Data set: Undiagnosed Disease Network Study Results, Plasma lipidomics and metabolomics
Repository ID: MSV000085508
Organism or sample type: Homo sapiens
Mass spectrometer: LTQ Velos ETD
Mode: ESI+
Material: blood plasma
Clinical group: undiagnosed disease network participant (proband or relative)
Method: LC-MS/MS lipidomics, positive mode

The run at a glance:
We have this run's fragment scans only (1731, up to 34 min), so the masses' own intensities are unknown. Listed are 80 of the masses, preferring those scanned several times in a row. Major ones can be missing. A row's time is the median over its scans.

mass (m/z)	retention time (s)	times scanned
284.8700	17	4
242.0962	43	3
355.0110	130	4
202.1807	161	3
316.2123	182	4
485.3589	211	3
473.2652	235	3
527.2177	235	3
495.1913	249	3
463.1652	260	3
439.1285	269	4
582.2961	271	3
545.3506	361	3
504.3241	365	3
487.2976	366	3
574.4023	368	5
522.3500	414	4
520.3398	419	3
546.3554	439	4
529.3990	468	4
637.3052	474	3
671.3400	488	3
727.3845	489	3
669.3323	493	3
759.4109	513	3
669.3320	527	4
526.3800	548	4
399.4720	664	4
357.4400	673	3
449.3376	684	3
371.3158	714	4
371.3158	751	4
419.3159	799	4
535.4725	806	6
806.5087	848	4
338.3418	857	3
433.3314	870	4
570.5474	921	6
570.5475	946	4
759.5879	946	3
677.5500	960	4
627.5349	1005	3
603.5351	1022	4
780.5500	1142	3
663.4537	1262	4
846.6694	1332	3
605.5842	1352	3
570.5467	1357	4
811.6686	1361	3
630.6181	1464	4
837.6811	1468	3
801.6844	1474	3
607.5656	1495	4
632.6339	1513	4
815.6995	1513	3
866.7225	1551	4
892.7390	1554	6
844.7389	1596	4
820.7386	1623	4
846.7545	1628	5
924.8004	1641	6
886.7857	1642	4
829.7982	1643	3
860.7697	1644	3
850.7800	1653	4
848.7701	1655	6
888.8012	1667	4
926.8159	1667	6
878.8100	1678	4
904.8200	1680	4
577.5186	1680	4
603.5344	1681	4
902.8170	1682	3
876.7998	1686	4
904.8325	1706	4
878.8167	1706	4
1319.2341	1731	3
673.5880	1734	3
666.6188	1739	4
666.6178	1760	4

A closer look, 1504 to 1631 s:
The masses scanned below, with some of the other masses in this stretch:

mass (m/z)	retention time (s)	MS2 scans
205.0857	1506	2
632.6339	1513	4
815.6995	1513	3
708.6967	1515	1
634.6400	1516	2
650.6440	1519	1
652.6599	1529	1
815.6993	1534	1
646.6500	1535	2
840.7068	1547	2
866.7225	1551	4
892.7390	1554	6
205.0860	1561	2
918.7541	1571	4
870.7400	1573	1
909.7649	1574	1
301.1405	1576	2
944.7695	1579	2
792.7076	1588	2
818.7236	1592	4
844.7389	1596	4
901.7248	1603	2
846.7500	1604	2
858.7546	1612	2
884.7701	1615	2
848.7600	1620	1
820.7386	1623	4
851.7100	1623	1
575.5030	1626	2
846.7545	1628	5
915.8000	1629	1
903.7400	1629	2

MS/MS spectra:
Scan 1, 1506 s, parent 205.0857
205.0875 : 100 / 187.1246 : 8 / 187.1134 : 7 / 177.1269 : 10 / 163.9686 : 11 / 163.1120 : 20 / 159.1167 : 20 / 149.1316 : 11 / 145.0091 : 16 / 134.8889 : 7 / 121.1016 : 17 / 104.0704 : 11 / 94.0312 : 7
Best ion formula, uncertain: C12H13O3+. This scan alone may not settle the call.

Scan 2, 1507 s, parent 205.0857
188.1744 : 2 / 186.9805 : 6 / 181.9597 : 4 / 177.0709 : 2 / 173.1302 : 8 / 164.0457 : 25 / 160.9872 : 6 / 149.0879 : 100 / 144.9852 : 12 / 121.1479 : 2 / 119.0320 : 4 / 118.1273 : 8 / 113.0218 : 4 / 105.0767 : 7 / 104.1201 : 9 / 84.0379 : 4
Best ion formula, uncertain: C12H13O3+. This scan alone may not settle the call. Some main peaks are unassigned, so the spectrum may be mixed.

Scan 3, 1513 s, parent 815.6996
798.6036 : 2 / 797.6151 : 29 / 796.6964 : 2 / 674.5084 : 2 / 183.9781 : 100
Best ion formula, uncertain: C47H96N2O6P+. This scan alone may not settle the call.

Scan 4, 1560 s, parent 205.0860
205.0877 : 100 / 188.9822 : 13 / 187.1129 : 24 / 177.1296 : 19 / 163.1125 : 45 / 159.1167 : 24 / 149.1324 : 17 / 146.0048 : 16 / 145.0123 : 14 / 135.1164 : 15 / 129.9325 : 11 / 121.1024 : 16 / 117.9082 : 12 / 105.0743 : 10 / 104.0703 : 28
Ion formula C12H13O3+; adduct and structure open. This scan alone may not settle the call.

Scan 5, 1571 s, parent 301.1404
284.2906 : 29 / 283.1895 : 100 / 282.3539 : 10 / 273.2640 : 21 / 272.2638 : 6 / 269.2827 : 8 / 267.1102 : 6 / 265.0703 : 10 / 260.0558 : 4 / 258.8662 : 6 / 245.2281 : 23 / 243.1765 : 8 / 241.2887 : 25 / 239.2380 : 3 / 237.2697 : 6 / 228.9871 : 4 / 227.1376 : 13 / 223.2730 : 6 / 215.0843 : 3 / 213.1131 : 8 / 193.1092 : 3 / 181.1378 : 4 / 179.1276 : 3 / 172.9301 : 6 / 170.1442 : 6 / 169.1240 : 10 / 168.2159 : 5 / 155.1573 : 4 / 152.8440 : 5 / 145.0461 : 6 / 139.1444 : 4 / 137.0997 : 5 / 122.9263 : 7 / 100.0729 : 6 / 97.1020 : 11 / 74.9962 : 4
Best ion formula, uncertain: C16H22NaO4+. This scan alone may not settle the call. Some main peaks are unassigned, so the spectrum may be mixed.

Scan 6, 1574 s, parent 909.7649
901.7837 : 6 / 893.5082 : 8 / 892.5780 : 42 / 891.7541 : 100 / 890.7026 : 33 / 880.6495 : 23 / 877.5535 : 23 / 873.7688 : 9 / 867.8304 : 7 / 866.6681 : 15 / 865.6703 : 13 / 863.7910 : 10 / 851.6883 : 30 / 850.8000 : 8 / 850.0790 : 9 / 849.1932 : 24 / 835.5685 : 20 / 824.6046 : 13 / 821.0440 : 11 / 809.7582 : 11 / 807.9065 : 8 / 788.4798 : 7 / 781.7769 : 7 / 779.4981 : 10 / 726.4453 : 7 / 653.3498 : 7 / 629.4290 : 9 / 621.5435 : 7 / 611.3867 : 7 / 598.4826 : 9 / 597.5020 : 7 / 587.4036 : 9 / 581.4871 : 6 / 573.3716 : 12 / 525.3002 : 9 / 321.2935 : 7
Neutral losses: H2O to 891.7541. Best ion formula, uncertain: C57H101N2O6+. Another ion of the same compound would help confirm this.

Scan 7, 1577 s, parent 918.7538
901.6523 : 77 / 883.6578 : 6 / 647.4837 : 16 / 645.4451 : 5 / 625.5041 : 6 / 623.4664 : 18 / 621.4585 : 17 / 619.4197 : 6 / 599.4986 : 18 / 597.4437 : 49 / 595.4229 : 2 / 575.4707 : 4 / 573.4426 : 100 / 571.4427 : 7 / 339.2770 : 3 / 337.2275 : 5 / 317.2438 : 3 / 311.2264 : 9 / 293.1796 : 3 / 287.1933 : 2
Best ion formula, uncertain: C59H100NO6+.

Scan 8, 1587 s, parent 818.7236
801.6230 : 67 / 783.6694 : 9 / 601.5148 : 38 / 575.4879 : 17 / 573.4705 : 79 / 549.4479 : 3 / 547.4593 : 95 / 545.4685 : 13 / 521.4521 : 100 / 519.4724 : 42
Ion formula C51H96NO6+; adduct and structure open.

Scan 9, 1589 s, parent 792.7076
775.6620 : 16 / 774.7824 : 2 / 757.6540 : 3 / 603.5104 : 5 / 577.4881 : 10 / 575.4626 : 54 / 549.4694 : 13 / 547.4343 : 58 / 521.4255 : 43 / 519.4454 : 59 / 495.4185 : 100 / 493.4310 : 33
Best ion formula, uncertain: C49H94NO6+. Some main peaks are unassigned, so the spectrum may be mixed.

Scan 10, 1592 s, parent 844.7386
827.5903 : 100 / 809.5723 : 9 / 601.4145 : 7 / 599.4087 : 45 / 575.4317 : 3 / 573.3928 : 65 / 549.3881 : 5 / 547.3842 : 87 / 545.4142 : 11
Best ion formula, uncertain: C53H98NO6+. Some main peaks are unassigned, so the spectrum may be mixed.

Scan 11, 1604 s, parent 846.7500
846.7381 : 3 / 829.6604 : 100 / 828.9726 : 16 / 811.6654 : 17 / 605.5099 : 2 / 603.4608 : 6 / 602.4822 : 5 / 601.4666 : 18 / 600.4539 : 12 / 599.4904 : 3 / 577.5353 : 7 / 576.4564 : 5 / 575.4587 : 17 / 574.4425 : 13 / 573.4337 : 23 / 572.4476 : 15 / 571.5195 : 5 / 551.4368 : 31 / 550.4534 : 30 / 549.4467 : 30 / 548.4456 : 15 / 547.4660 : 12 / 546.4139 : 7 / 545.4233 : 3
Best ion formula, uncertain: C53H100NO6+. This scan alone may not settle the call. Some main peaks are unassigned, so the spectrum may be mixed.

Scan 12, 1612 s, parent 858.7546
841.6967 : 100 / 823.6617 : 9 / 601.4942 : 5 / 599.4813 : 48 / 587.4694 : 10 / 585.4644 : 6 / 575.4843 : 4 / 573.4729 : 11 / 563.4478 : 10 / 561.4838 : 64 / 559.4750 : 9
Ion formula C54H100NO6+; adduct and structure open. Some main peaks are unassigned, so the spectrum may be mixed.

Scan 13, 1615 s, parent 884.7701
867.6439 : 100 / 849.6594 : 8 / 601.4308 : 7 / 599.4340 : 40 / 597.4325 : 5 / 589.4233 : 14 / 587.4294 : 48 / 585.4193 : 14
Best ion formula, uncertain: C56H102NO6+. Some main peaks are unassigned, so the spectrum may be mixed.

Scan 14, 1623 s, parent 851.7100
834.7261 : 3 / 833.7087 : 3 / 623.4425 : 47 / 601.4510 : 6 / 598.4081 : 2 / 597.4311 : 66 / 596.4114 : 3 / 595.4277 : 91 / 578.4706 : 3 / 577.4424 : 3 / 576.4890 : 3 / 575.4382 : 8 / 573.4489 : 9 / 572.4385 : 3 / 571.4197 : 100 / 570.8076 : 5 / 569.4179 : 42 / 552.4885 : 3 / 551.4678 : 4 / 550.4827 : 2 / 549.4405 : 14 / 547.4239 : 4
Ion formula C53H96NaO6+; adduct and structure open. This scan alone may not settle the call.

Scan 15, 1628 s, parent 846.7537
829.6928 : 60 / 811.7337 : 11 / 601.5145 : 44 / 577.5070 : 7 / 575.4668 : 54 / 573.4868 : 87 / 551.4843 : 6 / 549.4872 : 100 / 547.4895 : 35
C53H100NO6+; most likely C53H96O6 as [M+NH4]+. No structure assigned. Estimated probability 1.00. Likely class: Glycerolipids.

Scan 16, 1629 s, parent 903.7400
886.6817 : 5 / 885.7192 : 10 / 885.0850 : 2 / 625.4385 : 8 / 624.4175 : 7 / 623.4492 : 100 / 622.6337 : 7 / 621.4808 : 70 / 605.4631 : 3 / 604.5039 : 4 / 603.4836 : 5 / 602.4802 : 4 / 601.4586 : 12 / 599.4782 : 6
Ion formula C57H100NaO6+; adduct and structure open. This scan alone may not settle the call.

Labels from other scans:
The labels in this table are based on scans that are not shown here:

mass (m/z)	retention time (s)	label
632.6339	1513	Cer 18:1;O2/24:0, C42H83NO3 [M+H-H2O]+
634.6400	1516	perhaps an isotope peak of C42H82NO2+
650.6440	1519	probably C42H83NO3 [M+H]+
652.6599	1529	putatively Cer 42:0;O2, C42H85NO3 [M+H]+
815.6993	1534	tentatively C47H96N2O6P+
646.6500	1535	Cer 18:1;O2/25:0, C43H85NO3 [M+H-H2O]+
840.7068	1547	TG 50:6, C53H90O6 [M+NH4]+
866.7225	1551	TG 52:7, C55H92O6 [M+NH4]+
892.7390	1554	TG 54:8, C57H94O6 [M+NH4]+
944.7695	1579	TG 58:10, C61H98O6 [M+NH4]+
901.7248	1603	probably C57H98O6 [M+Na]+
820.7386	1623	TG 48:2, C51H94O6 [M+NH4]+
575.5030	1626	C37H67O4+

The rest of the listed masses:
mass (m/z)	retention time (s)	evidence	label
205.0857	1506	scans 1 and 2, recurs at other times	tentatively C12H13O3+ (perhaps background, or a peak's tail)
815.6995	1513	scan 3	tentatively C47H96N2O6P+
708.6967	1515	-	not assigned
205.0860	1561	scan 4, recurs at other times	probably C12H13O3+ (perhaps background, or a peak's tail)
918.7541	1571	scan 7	tentatively C59H100NO6+
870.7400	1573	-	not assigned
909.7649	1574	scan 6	tentatively C57H101N2O6+
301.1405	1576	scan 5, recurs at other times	tentatively C16H22NaO4+ (the spectrum may be mixed) (perhaps background, or a peak's tail)
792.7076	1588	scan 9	tentatively C49H94NO6+ (the spectrum may be mixed)
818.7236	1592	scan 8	probably C51H96NO6+
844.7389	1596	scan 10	tentatively C53H98NO6+ (the spectrum may be mixed)
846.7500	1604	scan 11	tentatively C53H100NO6+ (the spectrum may be mixed)
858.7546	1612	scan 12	probably C54H100NO6+ (the spectrum may be mixed)
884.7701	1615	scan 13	tentatively C56H102NO6+ (the spectrum may be mixed)
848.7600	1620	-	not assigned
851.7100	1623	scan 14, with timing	probably [M+Na]+ of the molecule that gives 846.7545 (C53H96O6)
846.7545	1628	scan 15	probably C53H96O6 [M+NH4]+
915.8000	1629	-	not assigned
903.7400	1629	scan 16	probably C57H100NaO6+

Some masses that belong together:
- At 1628 s, 2 masses probably come from one molecule, C53H96O6: 846.7545 [M+NH4]+ and 851.7100 [M+Na]+.